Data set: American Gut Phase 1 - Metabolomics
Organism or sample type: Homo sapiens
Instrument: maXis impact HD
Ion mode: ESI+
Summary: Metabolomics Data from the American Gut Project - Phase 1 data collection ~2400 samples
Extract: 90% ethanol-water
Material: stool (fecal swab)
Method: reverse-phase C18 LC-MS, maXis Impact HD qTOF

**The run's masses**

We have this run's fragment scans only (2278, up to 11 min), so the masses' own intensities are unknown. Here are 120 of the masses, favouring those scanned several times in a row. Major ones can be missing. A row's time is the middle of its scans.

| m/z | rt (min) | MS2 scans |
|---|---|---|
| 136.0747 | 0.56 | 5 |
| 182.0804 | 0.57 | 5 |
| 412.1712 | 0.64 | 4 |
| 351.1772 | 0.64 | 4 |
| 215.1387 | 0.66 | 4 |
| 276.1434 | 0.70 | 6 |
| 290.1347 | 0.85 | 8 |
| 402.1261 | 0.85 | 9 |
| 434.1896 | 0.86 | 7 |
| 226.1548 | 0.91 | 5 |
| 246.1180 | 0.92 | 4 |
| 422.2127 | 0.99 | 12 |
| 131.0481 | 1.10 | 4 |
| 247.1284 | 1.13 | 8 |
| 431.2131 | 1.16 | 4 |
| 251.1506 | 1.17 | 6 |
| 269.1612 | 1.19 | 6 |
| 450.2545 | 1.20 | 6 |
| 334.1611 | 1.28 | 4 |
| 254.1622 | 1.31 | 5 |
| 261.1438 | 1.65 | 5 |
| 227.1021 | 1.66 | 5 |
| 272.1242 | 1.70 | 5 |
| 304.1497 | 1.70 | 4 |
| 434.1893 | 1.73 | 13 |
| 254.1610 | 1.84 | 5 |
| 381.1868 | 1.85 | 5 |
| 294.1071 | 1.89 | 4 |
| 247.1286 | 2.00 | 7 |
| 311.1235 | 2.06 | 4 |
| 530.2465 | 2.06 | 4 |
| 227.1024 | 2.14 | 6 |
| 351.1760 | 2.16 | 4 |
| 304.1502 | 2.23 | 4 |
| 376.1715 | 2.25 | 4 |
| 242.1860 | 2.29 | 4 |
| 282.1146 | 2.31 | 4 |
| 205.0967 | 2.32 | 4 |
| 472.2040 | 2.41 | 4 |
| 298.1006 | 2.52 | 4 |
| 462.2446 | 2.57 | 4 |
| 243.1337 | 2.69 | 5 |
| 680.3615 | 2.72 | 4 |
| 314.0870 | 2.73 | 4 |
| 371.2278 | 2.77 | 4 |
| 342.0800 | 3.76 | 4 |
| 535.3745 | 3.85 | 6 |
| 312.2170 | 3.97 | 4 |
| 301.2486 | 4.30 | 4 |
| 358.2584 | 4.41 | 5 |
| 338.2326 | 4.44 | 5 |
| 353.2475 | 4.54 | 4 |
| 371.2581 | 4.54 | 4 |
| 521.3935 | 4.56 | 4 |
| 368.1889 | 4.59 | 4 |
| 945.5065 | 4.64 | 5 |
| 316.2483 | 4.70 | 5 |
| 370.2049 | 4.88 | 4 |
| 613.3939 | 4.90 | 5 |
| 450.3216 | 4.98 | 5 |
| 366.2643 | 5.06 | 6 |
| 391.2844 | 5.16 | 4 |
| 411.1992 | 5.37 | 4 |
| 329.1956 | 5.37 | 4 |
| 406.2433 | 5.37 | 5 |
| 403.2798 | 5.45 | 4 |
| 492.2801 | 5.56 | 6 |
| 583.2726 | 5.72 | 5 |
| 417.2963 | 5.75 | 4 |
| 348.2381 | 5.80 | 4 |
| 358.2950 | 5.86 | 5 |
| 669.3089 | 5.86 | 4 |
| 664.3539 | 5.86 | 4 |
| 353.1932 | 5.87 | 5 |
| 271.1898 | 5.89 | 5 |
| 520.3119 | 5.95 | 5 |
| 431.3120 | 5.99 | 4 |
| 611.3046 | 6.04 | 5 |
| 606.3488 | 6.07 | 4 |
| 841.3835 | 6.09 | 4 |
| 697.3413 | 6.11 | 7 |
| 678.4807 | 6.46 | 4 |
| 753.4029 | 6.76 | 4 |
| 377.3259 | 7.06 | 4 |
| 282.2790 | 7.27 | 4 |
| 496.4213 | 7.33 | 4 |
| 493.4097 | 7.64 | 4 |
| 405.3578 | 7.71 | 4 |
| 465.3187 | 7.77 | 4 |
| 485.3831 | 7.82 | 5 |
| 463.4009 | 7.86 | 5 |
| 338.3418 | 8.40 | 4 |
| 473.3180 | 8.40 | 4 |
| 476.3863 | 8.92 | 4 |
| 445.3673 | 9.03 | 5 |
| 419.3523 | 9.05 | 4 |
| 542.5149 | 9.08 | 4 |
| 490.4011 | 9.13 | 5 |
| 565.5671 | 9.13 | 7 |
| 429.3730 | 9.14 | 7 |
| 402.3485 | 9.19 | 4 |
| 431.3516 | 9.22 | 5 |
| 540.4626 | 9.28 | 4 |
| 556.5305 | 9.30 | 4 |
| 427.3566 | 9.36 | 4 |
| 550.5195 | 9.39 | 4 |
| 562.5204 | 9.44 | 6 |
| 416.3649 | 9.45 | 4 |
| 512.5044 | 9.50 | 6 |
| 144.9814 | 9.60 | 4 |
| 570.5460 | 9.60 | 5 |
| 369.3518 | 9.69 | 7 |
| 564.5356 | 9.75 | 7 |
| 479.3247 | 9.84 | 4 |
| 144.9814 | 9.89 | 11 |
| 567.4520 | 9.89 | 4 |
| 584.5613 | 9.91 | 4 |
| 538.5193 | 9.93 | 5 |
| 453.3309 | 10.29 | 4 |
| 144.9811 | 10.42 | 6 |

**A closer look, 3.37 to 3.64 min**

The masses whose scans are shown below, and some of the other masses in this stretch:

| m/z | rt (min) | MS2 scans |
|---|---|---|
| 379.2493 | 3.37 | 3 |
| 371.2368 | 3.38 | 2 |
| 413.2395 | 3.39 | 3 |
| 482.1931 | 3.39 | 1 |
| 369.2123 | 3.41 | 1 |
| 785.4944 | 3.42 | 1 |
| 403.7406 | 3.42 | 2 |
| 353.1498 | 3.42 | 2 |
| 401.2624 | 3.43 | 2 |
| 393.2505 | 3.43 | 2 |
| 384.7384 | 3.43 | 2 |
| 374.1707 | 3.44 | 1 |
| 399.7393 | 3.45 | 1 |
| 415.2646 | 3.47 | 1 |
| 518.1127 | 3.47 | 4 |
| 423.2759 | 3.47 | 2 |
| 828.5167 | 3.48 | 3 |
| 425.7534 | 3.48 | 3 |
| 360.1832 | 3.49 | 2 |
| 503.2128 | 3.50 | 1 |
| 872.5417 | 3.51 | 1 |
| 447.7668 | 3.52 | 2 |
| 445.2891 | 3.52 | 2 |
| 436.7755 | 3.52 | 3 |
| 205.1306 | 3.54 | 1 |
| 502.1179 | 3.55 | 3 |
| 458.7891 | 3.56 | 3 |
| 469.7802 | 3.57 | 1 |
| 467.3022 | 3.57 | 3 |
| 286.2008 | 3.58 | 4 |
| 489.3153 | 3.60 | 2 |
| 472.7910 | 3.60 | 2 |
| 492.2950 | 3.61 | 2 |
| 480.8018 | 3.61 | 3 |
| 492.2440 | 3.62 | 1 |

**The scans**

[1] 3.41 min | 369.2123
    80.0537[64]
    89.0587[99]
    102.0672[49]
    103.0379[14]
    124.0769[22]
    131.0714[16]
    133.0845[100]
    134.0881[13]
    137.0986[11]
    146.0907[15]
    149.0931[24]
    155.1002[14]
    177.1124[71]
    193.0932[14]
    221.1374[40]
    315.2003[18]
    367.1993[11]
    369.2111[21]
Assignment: Probably not a sample metabolite as such: magnesium adduct ion, MgC15H36NO5Cl+.

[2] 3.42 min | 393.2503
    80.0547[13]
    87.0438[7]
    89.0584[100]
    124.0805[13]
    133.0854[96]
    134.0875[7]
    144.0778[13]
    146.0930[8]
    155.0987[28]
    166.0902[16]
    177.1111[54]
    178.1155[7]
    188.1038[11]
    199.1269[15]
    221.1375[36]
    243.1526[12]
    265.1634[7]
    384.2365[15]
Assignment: Fragments with one fitting formula: 133.0854 C6H13O3+, 89.0584 C4H9O2+, 87.0438 C4H7O2+. Possible markers: 133.0854 (polyethylene glycol unit), 89.0584 (polyethylene glycol unit). No confident formula. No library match.

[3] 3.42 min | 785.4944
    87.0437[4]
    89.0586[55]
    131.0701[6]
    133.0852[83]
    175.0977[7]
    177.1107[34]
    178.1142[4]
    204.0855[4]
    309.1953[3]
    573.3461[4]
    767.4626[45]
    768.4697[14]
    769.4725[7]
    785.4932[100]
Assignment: Likely HO-PEG17-OH, OCCOCCOCCOCCOCCOCCOCCOCCOCCOCCOCCOCCOCCOCCOCCOCCOCCO (C34H70O18, [M+NH4]+). The selected precursor is its M+1 isotope peak.

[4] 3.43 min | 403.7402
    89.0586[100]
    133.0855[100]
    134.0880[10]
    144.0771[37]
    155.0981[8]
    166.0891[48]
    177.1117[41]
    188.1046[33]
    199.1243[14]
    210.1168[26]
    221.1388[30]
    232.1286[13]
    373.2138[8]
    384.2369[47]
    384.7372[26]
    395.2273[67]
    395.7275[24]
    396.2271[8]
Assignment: Fragments with one fitting formula: 133.0855 C6H13O3+, 89.0586 C4H9O2+. Possible markers: 133.0855 (polyethylene glycol unit), 89.0586 (polyethylene glycol unit). No confident formula. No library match.

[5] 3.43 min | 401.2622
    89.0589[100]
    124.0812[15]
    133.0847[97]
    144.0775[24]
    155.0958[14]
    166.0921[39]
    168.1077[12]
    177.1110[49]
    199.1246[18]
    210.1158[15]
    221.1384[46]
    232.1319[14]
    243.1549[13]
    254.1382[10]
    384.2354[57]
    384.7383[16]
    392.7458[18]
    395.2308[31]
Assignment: Mass differences fit NH3 to 384.2354. Fragments with one fitting formula: 89.0589 C4H9O2+. Possible markers: 89.0589 (polyethylene glycol unit). Ranked ion formulas (unconfirmed): C20H37N2O6+, score 0.38. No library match.

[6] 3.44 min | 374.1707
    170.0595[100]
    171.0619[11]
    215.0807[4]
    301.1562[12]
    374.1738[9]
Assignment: Ion C19H24N3O5+, likely [M+H]+ of C19H23N3O5; structure open.
Fragment ions:
  215.0807 = C12H11N2O2+ (C7H13NO3 lost)
  170.0595 = C11H8NO+

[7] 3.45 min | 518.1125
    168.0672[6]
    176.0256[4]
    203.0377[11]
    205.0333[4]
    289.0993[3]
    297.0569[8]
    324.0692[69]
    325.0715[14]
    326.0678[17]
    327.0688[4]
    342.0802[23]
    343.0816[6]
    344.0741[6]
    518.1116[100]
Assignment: [M+H]+ of C24H21ClFN3O7; a weak lead is 1-hydroxymidazolam beta-glucuronide, O=C(O)C1OC(OCc2ncc3n2-c2ccc(Cl)cc2C(c2ccccc2F)=NC3)C(O)C(O)C1O or something close to it. Likely class: Benzodiazepines.
Fragment ions:
  518.1116 = precursor
  344.0741 = C17H14NO7+ (C7H8ClFN2 lost)
  324.0692 = C18H12ClFN3+ (C6H10O7 lost)
  297.0569 = C17H11ClFN2+
  205.0333 = C7H9O7+
  203.0377 = C8H9ClFN2O+

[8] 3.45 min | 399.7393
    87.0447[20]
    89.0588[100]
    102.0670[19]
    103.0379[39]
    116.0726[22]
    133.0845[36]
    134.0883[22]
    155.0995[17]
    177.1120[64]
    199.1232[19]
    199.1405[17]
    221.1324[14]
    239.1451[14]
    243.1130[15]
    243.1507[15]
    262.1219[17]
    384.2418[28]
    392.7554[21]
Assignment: Fragments with one fitting formula: 103.0379 C4H7O3+, 89.0588 C4H9O2+. Possible markers: 89.0588 (polyethylene glycol unit). No confident formula. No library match.

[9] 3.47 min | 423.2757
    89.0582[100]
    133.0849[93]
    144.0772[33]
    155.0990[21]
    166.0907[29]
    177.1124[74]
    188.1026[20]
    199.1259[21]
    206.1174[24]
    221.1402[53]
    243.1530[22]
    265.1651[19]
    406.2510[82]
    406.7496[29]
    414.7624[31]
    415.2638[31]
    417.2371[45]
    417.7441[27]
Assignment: Ion formula probably C24H39O6+. This scan alone may not settle the call.

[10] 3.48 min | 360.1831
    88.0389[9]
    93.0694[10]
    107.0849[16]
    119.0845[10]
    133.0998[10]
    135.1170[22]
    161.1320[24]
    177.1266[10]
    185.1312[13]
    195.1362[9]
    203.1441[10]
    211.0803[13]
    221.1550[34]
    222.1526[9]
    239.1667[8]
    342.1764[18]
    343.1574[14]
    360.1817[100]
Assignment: Ion formula probably C17H30NO5S+.
Fragment ions:
  360.1817 = precursor
  343.1574 = C17H27O5S+ (NH3 lost)
  221.1550 = C11H25O2S+ (C6H5NO3 lost)
  195.1362 = C12H19O2+ (C5H11NO3S lost)
  185.1312 = C14H17+
  177.1266 = C12H17O+ (C5H13NO4S lost)
  161.1320 = C12H17+ (C5H13NO5S lost)
  135.1170 = C10H15+
  133.0998 = C10H13+
  119.0845 = C9H11+
  107.0849 = C8H11+
  93.0694 = C7H9+
  88.0389 = C3H6NO2+

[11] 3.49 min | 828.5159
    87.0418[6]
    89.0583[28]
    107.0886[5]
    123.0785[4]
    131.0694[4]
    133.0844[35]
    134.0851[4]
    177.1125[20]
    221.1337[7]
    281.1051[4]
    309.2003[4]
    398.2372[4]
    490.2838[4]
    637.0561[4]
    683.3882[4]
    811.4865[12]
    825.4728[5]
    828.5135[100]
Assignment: [M+NH4]+ of C36H74O19; best candidate, uncertain: OCCOCCOCCOCCOCCOCCOCCOCCOCCOCCOCCOCCOCCOCCOCCOCCOCCOCCO. This scan alone may not settle the call.
Fragment ions:
  828.5135 = precursor
  811.4865 = C36H75O19+ (NH3 lost)
  490.2838 = C20H44NO12+
  398.2372 = C17H36NO9+
  133.0844 = C6H13O3+
  131.0694 = C6H11O3+
  89.0583 = C4H9O2+
Chance of each structure for C36H74O19 [M+NH4]+:
  OCCOCCOCCOCCOCCOCCOCCOCCOCCOCCOCCOCCOCCOCCOCCOCCOCCOCCO 60%
  other 40%

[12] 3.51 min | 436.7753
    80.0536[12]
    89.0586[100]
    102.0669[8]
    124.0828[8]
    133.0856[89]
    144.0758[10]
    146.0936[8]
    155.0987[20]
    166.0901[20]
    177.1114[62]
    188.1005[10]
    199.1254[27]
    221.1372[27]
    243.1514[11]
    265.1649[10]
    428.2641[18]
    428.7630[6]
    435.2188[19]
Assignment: Fragments with one fitting formula: 144.0758 C5H10N3O2+, 133.0856 C6H13O3+, 89.0586 C4H9O2+. Possible markers: 133.0856 (polyethylene glycol unit), 89.0586 (polyethylene glycol unit). No confident formula. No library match.

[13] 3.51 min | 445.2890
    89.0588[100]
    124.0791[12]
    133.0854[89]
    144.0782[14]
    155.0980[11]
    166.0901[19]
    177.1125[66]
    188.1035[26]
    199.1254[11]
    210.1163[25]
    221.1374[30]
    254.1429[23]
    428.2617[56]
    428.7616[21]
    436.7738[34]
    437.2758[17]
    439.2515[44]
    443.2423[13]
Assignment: Mass differences fit NH3 to 428.2617. Fragments with one fitting formula: 133.0854 C6H13O3+, 89.0588 C4H9O2+. Possible markers: 133.0854 (polyethylene glycol unit), 89.0588 (polyethylene glycol unit). No confident formula. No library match.

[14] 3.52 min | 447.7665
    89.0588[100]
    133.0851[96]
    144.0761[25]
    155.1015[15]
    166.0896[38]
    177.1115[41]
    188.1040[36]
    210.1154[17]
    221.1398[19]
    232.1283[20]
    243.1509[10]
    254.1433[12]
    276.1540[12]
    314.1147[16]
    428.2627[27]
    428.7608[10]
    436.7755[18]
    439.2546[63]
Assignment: Fragments with one fitting formula: 89.0588 C4H9O2+. Possible markers: 89.0588 (polyethylene glycol unit). No confident formula. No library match.

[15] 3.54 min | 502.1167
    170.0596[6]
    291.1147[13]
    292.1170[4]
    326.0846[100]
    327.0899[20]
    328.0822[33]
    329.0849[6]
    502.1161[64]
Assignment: [M+H]+ of C24H21ClFN3O6; best candidate, uncertain: Cc1n2c(c[n+]1C1OC(C(=O)[O-])C(O)C(O)C1O)CN=C(c1ccccc1F)c1cc(Cl)ccc1-2. Likely class: Benzodiazepines.
Fragment ions:
  502.1161 = precursor
  328.0822 = C17H15ClN3O2+ (C7H7FO4 lost)
  326.0846 = C18H14ClFN3+ (C6H8O6 lost)
Chance of each structure for C24H21ClFN3O6 [M+H]+:
  Cc1n2c(c[n+]1C1OC(C(=O)[O-])C(O)C(O)C1O)CN=C(c1ccccc1F)c1cc(Cl)ccc1-2 66%
  other 34%

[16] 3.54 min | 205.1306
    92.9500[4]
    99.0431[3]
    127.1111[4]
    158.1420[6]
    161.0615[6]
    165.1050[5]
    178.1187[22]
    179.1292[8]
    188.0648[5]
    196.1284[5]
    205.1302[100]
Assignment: Ion formula C10H18N2NaO+; adduct and structure open. This scan alone may not settle the call.

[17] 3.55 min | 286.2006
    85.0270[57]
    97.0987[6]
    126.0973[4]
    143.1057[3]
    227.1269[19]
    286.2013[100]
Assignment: Ion formula C15H28NO4+; adduct and structure open. Likely class: Fatty Acyls. This scan alone may not settle the call.
Fragment ions:
  227.1269 = C12H19O4+ (C3H9N lost)
  143.1057 = C8H15O2+ (C7H13NO2 lost)
  85.0270 = C4H5O2+

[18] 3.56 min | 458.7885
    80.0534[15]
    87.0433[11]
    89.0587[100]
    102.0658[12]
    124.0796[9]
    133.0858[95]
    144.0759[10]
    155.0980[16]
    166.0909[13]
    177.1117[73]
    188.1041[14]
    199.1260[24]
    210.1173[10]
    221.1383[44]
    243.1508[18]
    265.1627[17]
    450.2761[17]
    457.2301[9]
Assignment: Fragments with one fitting formula: 144.0759 C5H10N3O2+, 133.0858 C6H13O3+, 89.0587 C4H9O2+, 87.0433 C4H7O2+. Possible markers: 133.0858 (polyethylene glycol unit), 89.0587 (polyethylene glycol unit). No confident formula. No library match.

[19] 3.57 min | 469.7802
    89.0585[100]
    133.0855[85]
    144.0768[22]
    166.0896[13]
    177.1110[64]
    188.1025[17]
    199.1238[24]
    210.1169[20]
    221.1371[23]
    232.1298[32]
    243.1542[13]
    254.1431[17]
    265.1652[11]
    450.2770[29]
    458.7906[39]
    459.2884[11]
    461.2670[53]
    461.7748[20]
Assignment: Fragments with one fitting formula: 133.0855 C6H13O3+, 89.0585 C4H9O2+. Possible markers: 133.0855 (polyethylene glycol unit), 89.0585 (polyethylene glycol unit). No confident formula. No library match.

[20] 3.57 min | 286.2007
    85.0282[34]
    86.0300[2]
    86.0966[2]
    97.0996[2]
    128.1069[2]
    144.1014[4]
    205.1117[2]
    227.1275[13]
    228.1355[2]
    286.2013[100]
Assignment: acylcarnitine; CAR 8:1; C15H27NO4; [M+H]+.
Fragment ions:
  286.2013 = precursor
  227.1275 = C12H19O4+ (C3H9N lost)
  144.1014 = C7H14NO2+ (C8H14O2 lost)
  128.1069 = C7H14NO+ (C8H14O3 lost)
  86.0966 = C5H12N+
  85.0282 = C4H5O2+

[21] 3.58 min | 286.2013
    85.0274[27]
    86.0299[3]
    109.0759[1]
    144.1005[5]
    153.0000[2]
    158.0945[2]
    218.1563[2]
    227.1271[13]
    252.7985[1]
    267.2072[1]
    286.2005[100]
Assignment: Fragments are those of a acylcarnitine. Mass fits CAR 8:1, C15H27NO4, as [M+H]+.
Fragment ions:
  286.2005 = precursor
  227.1271 = C12H19O4+ (C3H9N lost)
  144.1005 = C7H14NO2+ (C8H14O2 lost)
  85.0274 = C4H5O2+

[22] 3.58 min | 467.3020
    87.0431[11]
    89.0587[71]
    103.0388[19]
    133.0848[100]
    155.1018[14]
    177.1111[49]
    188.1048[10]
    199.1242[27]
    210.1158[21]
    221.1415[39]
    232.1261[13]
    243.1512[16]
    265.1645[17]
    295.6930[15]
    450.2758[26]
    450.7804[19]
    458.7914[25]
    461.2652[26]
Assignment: Ion formula probably C26H43O7+. This scan alone may not settle the call.
Fragment ions:
  265.1645 = C12H25O6+
  103.0388 = C4H7O3+
  87.0431 = C4H7O2+

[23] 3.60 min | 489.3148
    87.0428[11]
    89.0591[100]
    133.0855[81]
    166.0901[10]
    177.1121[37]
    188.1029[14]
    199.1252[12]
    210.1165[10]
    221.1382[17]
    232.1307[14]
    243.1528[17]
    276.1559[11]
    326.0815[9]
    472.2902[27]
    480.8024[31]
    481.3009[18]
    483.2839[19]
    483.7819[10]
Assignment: Ranked ion formulas (unconfirmed): C24H45N2O8+, score 0.56. The first would be C24H41NO8 as [M+NH4]+. Under C24H45N2O8+: assigned product ions: 472.2902 C24H42NO8+, 232.1307 C14H18NO2+, 221.1382 C10H21O5+, 177.1121 C8H17O4+, 133.0855 C6H13O3+, 89.0591 C4H9O2+, 87.0428 C4H7O2+. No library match.

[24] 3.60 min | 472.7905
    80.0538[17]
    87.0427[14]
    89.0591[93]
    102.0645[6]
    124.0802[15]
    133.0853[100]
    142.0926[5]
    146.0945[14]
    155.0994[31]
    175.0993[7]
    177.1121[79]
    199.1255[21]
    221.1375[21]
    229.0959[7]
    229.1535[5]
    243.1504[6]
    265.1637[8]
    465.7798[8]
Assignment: Fragments with one fitting formula: 133.0853 C6H13O3+, 89.0591 C4H9O2+, 87.0427 C4H7O2+. Possible markers: 133.0853 (polyethylene glycol unit), 89.0591 (polyethylene glycol unit). No confident formula. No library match.

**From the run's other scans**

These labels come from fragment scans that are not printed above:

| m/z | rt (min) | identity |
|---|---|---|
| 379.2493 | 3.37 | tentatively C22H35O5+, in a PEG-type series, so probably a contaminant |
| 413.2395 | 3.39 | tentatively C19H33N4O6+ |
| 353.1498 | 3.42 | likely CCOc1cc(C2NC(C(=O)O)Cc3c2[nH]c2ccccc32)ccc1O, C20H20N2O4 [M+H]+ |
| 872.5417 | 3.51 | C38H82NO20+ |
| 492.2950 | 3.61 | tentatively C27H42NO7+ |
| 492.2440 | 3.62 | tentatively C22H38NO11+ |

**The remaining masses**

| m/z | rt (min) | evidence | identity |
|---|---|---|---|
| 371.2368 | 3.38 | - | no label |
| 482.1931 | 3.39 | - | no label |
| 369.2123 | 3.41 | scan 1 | probably a magnesium adduct ion |
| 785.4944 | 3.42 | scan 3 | perhaps an isotope peak of C34H74NO18+ |
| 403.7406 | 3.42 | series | probably an ethoxylated polymer, one of a series with steps of C2H4O |
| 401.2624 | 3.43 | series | probably an ethoxylated polymer, one of a series with steps of C2H4O |
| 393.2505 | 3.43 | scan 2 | no label |
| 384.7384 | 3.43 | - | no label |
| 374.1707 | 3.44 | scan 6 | probably C19H23N3O5 [M+H]+ |
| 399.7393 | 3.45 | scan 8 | no label |
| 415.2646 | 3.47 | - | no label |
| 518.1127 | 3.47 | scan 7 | tentatively 1-hydroxymidazolam beta-glucuronide or an isomer, C24H21ClFN3O7 [M+H]+ |
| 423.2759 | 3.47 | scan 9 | tentatively C24H39O6+, in a PEG-type series, so probably a contaminant |
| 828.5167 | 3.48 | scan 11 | tentatively OCCOCCOCCOCCOCCOCCOCCOCCOCCOCCOCCOCCOCCOCCOCCOCCOCCOCCO, C36H74O19 [M+NH4]+, usually a lab contaminant |
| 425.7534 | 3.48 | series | probably an ethoxylated polymer, one of a series with steps of C2H4O |
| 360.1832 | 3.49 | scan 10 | tentatively C17H30NO5S+ |
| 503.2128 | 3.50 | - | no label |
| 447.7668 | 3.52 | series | probably an ethoxylated polymer, one of a series with steps of C2H4O |
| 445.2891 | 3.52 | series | probably an ethoxylated polymer, one of a series with steps of C2H4O |
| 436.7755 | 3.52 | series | probably an ethoxylated polymer, one of a series with steps of C2H4O |
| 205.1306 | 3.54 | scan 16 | probably C10H18N2NaO+ |
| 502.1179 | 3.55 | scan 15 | tentatively Cc1n2c(c[n+]1C1OC(C(=O)[O-])C(O)C(O)C1O)CN=C(c1ccccc1F)c1cc(Cl)ccc1-2, C24H21ClFN3O6 [M+H]+ |
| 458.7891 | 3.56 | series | probably an ethoxylated polymer, one of a series with steps of C2H4O |
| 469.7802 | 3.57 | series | probably an ethoxylated polymer, one of a series with steps of C2H4O |
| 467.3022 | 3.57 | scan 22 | tentatively C26H43O7+, in a PEG-type series, so probably a contaminant |
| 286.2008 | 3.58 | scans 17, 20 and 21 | CAR 8:1, C15H27NO4 [M+H]+ |
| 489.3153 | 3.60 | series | probably an ethoxylated polymer, one of a series with steps of C2H4O |
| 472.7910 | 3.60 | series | probably an ethoxylated polymer, one of a series with steps of C2H4O |
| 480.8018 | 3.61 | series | probably an ethoxylated polymer, one of a series with steps of C2H4O |